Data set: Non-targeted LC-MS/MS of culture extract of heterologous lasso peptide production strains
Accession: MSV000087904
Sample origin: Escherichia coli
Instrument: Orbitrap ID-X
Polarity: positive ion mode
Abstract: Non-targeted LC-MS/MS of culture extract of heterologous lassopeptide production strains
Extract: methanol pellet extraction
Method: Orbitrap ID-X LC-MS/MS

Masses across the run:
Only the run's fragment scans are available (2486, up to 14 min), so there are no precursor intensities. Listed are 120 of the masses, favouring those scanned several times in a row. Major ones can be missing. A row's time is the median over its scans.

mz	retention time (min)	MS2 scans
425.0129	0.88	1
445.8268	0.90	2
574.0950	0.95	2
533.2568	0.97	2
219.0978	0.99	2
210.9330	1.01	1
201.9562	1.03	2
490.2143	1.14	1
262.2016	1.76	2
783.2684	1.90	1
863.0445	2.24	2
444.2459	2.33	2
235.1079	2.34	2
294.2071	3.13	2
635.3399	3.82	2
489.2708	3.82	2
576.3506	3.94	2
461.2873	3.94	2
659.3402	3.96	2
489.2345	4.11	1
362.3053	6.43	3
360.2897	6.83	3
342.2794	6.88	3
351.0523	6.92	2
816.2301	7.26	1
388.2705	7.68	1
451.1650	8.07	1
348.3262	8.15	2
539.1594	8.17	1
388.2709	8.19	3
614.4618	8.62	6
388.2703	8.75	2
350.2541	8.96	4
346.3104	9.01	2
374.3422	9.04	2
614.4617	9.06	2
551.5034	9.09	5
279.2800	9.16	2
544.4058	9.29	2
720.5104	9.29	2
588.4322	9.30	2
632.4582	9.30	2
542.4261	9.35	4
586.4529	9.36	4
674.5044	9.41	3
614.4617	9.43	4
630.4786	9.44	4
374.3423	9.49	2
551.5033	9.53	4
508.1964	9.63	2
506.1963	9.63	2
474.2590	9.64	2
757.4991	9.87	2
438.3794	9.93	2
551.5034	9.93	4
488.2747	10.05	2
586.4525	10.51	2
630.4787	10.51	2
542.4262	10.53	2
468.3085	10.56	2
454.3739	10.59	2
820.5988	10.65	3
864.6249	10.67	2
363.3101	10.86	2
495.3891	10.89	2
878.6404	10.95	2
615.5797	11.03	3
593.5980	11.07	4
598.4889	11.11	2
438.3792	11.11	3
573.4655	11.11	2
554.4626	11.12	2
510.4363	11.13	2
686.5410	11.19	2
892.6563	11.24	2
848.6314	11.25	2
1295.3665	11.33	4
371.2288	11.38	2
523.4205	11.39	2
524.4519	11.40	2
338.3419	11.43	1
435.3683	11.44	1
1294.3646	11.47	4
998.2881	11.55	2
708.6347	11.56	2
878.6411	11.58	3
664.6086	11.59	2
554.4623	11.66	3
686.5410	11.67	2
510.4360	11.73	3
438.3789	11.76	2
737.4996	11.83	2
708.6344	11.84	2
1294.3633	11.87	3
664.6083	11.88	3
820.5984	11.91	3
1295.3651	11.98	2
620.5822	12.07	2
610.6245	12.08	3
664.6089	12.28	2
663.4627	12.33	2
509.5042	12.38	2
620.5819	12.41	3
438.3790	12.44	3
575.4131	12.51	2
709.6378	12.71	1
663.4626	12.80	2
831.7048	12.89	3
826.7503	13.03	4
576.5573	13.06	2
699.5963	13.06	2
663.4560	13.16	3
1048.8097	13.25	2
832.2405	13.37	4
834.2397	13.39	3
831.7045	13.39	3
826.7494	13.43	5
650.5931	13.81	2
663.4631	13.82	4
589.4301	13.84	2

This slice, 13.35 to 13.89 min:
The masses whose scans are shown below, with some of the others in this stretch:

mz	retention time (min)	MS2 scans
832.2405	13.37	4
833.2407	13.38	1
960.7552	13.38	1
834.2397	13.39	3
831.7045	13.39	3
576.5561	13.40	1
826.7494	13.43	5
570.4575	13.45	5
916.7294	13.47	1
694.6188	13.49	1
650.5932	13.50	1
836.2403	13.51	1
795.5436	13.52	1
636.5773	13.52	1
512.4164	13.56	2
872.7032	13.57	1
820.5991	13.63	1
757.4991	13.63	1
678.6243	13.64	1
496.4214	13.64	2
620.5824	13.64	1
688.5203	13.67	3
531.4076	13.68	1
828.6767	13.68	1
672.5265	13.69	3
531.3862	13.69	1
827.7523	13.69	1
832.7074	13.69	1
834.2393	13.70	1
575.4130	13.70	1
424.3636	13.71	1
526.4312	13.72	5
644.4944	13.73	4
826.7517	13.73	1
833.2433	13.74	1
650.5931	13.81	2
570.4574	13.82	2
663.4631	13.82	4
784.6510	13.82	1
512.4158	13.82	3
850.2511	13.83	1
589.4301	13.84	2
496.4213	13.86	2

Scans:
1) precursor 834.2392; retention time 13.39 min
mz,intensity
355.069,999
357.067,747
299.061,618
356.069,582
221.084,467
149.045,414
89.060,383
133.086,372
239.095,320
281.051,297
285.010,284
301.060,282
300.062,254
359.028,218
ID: Small ions: 149.045 C5H9O5+, 89.060 C4H9O2+. Often a marker: 89.060 (polyethylene glycol unit); isomers are possible. No confident formula. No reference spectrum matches.

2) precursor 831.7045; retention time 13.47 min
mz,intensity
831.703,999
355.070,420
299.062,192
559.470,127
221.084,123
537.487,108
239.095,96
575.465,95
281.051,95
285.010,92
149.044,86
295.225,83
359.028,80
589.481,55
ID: Small ions: 149.044 C5H9O5+. No confident formula. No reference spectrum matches.

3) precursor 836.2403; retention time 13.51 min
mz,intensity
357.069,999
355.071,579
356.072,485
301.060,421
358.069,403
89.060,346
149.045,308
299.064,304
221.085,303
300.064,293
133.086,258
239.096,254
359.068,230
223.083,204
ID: Small ions: 89.060 C4H9O2+. Often a marker: 89.060 (polyethylene glycol unit); isomers are possible. No confident formula. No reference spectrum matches.

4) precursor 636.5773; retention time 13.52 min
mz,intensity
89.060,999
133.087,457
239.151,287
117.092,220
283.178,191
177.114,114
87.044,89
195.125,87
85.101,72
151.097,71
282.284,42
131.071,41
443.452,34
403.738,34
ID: Tentative composition C36H78NO7+. Estimated probability 0.68.
Ranked candidates for C36H74O7 [M+NH4]+:
  0.09 CCCCCCCCCCCCOCCOCCOCCOCCOCCOCCOCCCCCCCCCCCC
  0.08 CCCCCCCCCCCCCCCCCCCCCCCCOCCOCCOCCOCCOCCOCCO (in silico)
  0.83 not listed
Fragment ions:
  151.097 C6H15O4+
  131.071 C6H11O3+
  117.092 C6H13O2+
  87.044 C4H7O2+
  85.101 C6H13+

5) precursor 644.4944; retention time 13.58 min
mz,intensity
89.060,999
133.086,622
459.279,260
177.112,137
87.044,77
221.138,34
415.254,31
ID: Ion C32H70NO11+, likely [M+NH4]+ of C32H66O11; structure open. Estimated probability 0.90.
Ranked candidates for C32H66O11 [M+NH4]+:
  0.37 CCCCCCCCCCCCOCCOCCOCCOCCOCCOCCOCCOCCOCCOCCO
  0.06 CC(C)CC(C)CC(CC(C)C)OCCOCCOCCOCCOCCOCCOCCOCCOCCOCCO
  0.04 CCCCCCCCCCC(C)OCCOCCOCCOCCOCCOCCOCCOCCOCCOCCO (in silico)
  0.53 not listed
Fragment ions:
  459.279 C20H43O11+
  177.112 C8H17O4+
  89.060 C4H9O2+
  87.044 C4H7O2+

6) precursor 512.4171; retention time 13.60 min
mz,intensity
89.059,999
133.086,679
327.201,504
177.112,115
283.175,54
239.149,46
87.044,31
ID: Ion C26H58NO8+, likely [M+NH4]+ of C26H54O8; structure open. Estimated probability 0.96.
Fragment ions:
  327.201 C14H31O8+
  283.175 C12H27O7+
  239.149 C10H23O6+
  177.112 C8H17O4+
  89.059 C4H9O2+

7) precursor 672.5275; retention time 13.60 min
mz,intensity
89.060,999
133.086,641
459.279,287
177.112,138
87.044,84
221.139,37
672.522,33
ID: Ion C34H74NO11+, likely [M+NH4]+ of C34H70O11; structure open. Estimated probability 0.93. Likely class: Organooxygen compounds.
Ranked candidates for C34H70O11 [M+NH4]+:
  0.28 CCCCCCCCCCCCCCOCCOCCOCCOCCOCCOCCOCCOCCOCCOCCO
  0.05 CCCCCCCCCCCCC(C)OCCOCCOCCOCCOCCOCCOCCOCCOCCOCCO (in silico)
  0.67 not listed
Fragment ions:
  672.522 C34H74NO11+ (precursor)
  459.279 C20H43O11+
  177.112 C8H17O4+
  89.060 C4H9O2+
  87.044 C4H7O2+

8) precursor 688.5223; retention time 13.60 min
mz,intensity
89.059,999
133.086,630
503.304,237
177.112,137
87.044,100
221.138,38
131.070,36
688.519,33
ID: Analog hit: Polidocanol | CCCCCCCCCCCCOCCOCCOCCOCCOCCOCCOCCOCCOCCO | [M+NH4]+ | delta +88.0524 | +C4H8O2. That gives C34H70O12 ([M+NH4]+). The link is tentative.
Fragment ions:
  688.519 C34H74NO12+ (precursor)
  503.304 C22H47O12+
  221.138 C10H21O5+
  177.112 C8H17O4+
  131.070 C6H11O3+
  89.059 C4H9O2+
  87.044 C4H7O2+

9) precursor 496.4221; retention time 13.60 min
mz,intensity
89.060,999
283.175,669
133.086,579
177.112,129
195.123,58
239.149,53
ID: Ion C26H58NO7+, likely [M+NH4]+ of C26H54O7; structure open. Estimated probability 0.92.
Fragment ions:
  283.175 C12H27O7+
  239.149 C10H23O6+
  195.123 C8H19O5+

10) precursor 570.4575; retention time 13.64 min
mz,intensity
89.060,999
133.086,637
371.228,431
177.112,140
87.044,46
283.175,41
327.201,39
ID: Ion C29H64NO9+, likely [M+NH4]+ of C29H60O9; structure open. Estimated probability 0.96.
Ranked candidates for C29H60O9 [M+NH4]+:
  0.26 CCCCCCCCCCCC(C)OCCOCCOCCOCCOCCOCCOCCOCCO
  0.14 CCCCCCCCCCCCCOCCOCCOCCOCCOCCOCCOCCOCCO
  0.04 CCCCCCCCCCC(CC)OCCOCCOCCOCCOCCOCCOCCOCCO (in silico)
  0.03 CCCCCCC(CCCCCC)OCCOCCOCCOCCOCCOCCOCCOCCO (in silico)
  0.53 not listed
Fragment ions:
  371.228 C16H35O9+
  283.175 C12H27O7+
  177.112 C8H17O4+
  89.060 C4H9O2+
  87.044 C4H7O2+

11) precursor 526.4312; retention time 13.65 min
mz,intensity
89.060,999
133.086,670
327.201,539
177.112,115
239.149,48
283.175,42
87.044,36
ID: Ion C27H60NO8+, likely [M+NH4]+ of C27H56O8; structure open. Estimated probability 0.99.
Ranked candidates for C27H56O8 [M+NH4]+:
  0.19 CCCCCCCCCCCCCOCCOCCOCCOCCOCCOCCOCCO
  0.10 CCCCCCCCCCCC(C)OCCOCCOCCOCCOCCOCCOCCO (in silico)
  0.71 not listed
Fragment ions:
  327.201 C14H31O8+
  283.175 C12H27O7+
  239.149 C10H23O6+

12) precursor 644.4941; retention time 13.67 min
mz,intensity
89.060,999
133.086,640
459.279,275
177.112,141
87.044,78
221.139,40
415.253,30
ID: Level 3: related to the [M+NH4]+ ion of Polidocanol, CCCCCCCCCCCCOCCOCCOCCOCCOCCOCCOCCOCCOCCO, with +C2H4O (+44.0262 Da). Likely C32H66O11, observed as [M+NH4]+. The formula is firmer than the structure.
Fragment ions:
  459.279 C20H43O11+
  415.253 C18H39O10+
  221.139 C10H21O5+
  177.112 C8H17O4+
  89.060 C4H9O2+
  87.044 C4H7O2+

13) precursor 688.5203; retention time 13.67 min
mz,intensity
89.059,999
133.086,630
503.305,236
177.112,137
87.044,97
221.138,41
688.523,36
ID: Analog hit: Polidocanol | CCCCCCCCCCCCOCCOCCOCCOCCOCCOCCOCCOCCOCCO | [M+NH4]+ | delta +88.0524 | +C4H8O2. Ion C34H74NO12+, neutral C34H70O12. Treat the relationship as a lead only.
Fragment ions:
  688.523 C34H74NO12+ (precursor)
  503.305 C22H47O12+
  221.138 C10H21O5+
  177.112 C8H17O4+
  89.059 C4H9O2+
  87.044 C4H7O2+

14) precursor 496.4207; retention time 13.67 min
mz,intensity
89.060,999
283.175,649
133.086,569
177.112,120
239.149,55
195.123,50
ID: Ion C26H58NO7+, likely [M+NH4]+ of C26H54O7; structure open. Estimated probability 0.92. Likely class: Organooxygen compounds.
Fragment ions:
  283.175 C12H27O7+
  239.149 C10H23O6+
  195.123 C8H19O5+

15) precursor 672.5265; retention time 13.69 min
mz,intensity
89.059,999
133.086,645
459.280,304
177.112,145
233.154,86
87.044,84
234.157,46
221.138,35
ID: Ion C34H74NO11+, likely [M+NH4]+ of C34H70O11; structure open. Estimated probability 0.93.
Ranked candidates for C34H70O11 [M+NH4]+:
  0.28 CCCCCCCCCCCCCCOCCOCCOCCOCCOCCOCCOCCOCCOCCOCCO
  0.05 CCCCCCCCCCCCC(C)OCCOCCOCCOCCOCCOCCOCCOCCOCCOCCO (in silico)
  0.67 not listed
Fragment ions:
  459.280 C20H43O11+
  233.154 C15H21O2+
  177.112 C8H17O4+
  89.059 C4H9O2+
  87.044 C4H7O2+

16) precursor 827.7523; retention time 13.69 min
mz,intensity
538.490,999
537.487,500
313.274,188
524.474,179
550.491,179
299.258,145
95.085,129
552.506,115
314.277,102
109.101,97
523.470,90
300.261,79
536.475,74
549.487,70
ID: Tentative composition C50H100NO7+. The selected precursor is its M+1 isotope peak.

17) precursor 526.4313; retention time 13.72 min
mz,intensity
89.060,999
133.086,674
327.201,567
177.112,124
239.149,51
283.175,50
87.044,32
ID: Ion C27H60NO8+, likely [M+NH4]+ of C27H56O8; structure open. Estimated probability 0.99. Likely class: Organooxygen compounds.
Ranked candidates for C27H56O8 [M+NH4]+:
  0.19 CCCCCCCCCCCCCOCCOCCOCCOCCOCCOCCOCCO
  0.10 CCCCCCCCCCCC(C)OCCOCCOCCOCCOCCOCCOCCO (in silico)
  0.71 not listed
Fragment ions:
  327.201 C14H31O8+
  283.175 C12H27O7+
  239.149 C10H23O6+

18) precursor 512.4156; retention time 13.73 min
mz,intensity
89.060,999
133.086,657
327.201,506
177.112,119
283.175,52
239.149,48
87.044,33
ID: Ion C26H58NO8+, likely [M+NH4]+ of C26H54O8; structure open. Estimated probability 0.96.
Fragment ions:
  327.201 C14H31O8+
  283.175 C12H27O7+
  239.149 C10H23O6+
  177.112 C8H17O4+
  89.060 C4H9O2+

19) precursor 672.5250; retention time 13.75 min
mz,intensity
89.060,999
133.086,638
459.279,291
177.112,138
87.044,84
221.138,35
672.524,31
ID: Ion C34H74NO11+, likely [M+NH4]+ of C34H70O11; structure open. Estimated probability 0.93.
Ranked candidates for C34H70O11 [M+NH4]+:
  0.28 CCCCCCCCCCCCCCOCCOCCOCCOCCOCCOCCOCCOCCOCCOCCO
  0.05 CCCCCCCCCCCCC(C)OCCOCCOCCOCCOCCOCCOCCOCCOCCOCCO (in silico)
  0.67 not listed
Fragment ions:
  672.524 C34H74NO11+ (precursor)
  459.279 C20H43O11+
  177.112 C8H17O4+
  89.060 C4H9O2+
  87.044 C4H7O2+

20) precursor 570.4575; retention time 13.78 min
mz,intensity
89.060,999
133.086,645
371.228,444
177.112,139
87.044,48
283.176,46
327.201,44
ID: Ion C29H64NO9+, likely [M+NH4]+ of C29H60O9; structure open. Estimated probability 0.96.
Ranked candidates for C29H60O9 [M+NH4]+:
  0.26 CCCCCCCCCCCC(C)OCCOCCOCCOCCOCCOCCOCCOCCO
  0.14 CCCCCCCCCCCCCOCCOCCOCCOCCOCCOCCOCCOCCO
  0.04 CCCCCCCCCCC(CC)OCCOCCOCCOCCOCCOCCOCCOCCO (in silico)
  0.03 CCCCCCC(CCCCCC)OCCOCCOCCOCCOCCOCCOCCOCCO (in silico)
  0.53 not listed
Fragment ions:
  371.228 C16H35O9+
  327.201 C14H31O8+
  283.176 C12H27O7+
  177.112 C8H17O4+
  89.060 C4H9O2+
  87.044 C4H7O2+

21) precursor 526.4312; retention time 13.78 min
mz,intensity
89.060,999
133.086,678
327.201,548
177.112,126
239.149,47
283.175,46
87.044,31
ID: Ion C27H60NO8+, likely [M+NH4]+ of C27H56O8; structure open. Estimated probability 0.99.
Ranked candidates for C27H56O8 [M+NH4]+:
  0.19 CCCCCCCCCCCCCOCCOCCOCCOCCOCCOCCOCCO
  0.10 CCCCCCCCCCCC(C)OCCOCCOCCOCCOCCOCCOCCO (in silico)
  0.71 not listed
Fragment ions:
  327.201 C14H31O8+
  283.175 C12H27O7+
  239.149 C10H23O6+

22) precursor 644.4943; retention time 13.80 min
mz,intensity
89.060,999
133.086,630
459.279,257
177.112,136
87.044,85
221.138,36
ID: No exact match. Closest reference: Polidocanol, CCCCCCCCCCCCOCCOCCOCCOCCOCCOCCOCCOCCOCCO ([M+NH4]+ 600.4681), shifted by +44.0262 (+C2H4O). So [M+NH4]+ of C32H66O11. The formula is firmer than the structure.
Fragment ions:
  459.279 C20H43O11+
  221.138 C10H21O5+
  177.112 C8H17O4+
  89.060 C4H9O2+
  87.044 C4H7O2+

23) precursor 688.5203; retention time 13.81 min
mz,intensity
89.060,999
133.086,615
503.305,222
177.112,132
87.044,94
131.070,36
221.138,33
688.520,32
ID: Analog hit: Polidocanol | CCCCCCCCCCCCOCCOCCOCCOCCOCCOCCOCCOCCOCCO | [M+NH4]+ | delta +88.0524 | +C4H8O2. Likely C34H70O12, observed as [M+NH4]+. The link is tentative.
Fragment ions:
  688.520 C34H74NO12+ (precursor)
  503.305 C22H47O12+
  221.138 C10H21O5+
  177.112 C8H17O4+
  131.070 C6H11O3+
  89.060 C4H9O2+
  87.044 C4H7O2+

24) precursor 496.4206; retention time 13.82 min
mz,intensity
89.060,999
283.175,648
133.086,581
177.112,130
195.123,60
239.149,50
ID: Ion C26H58NO7+, likely [M+NH4]+ of C26H54O7; structure open. Estimated probability 0.92.
Fragment ions:
  283.175 C12H27O7+
  239.149 C10H23O6+
  195.123 C8H19O5+

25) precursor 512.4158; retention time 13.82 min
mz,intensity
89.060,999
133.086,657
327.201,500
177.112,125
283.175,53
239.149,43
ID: Ion C26H58NO8+, likely [M+NH4]+ of C26H54O8; structure open. Estimated probability 0.96.
Fragment ions:
  327.201 C14H31O8+
  283.175 C12H27O7+
  239.149 C10H23O6+
  177.112 C8H17O4+
  89.060 C4H9O2+

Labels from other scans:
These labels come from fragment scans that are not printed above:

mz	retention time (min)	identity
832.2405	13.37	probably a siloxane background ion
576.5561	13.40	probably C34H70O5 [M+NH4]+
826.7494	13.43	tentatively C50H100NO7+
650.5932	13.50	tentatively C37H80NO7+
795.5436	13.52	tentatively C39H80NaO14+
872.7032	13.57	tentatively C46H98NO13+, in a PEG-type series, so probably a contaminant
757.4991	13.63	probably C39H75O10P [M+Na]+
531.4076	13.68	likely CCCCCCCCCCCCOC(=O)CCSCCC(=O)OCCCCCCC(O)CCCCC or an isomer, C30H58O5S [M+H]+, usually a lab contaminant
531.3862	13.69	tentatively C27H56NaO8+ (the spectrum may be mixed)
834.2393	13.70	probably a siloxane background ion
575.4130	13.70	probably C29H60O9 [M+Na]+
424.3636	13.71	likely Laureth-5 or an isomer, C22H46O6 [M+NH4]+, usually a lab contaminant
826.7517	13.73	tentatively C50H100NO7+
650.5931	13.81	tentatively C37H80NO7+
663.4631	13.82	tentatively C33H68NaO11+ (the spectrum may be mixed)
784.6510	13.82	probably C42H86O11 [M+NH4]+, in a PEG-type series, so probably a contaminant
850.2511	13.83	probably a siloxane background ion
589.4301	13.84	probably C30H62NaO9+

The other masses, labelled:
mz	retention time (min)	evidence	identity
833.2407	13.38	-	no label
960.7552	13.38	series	likely a PEG-type polymer or detergent, one of a series with steps of C2H4O
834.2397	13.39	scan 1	no label
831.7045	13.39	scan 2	no label
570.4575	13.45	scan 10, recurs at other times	probably C29H60O9 [M+NH4]+ (perhaps background, or a peak's tail)
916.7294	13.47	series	likely a PEG-type polymer or detergent, one of a series with steps of C2H4O
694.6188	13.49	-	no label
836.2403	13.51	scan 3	no label
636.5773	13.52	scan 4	tentatively C36H78NO7+
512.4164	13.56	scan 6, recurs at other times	probably C26H54O8 [M+NH4]+ (perhaps background, or a peak's tail)
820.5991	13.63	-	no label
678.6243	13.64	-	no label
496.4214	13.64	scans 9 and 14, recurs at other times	probably C26H54O7 [M+NH4]+ (perhaps background, or a peak's tail)
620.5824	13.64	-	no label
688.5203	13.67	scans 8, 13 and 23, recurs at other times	probably C34H70O12 [M+NH4]+ (perhaps background, or a peak's tail)
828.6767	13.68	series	likely a PEG-type polymer or detergent, one of a series with steps of C2H4O
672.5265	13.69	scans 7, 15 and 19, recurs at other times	probably C34H70O11 [M+NH4]+ (perhaps background, or a peak's tail)
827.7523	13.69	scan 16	perhaps an isotope peak of C50H100NO7+
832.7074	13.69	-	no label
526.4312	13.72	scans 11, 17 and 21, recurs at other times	probably C27H56O8 [M+NH4]+ (perhaps background, or a peak's tail)
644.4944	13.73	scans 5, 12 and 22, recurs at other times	probably C32H66O11 [M+NH4]+ (perhaps background, or a peak's tail)
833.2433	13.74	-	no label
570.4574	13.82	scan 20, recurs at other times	probably C29H60O9 [M+NH4]+ (perhaps background, or a peak's tail)
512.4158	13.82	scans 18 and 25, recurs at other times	probably C26H54O8 [M+NH4]+ (perhaps background, or a peak's tail)
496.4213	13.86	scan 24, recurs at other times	probably C26H54O7 [M+NH4]+ (perhaps background, or a peak's tail)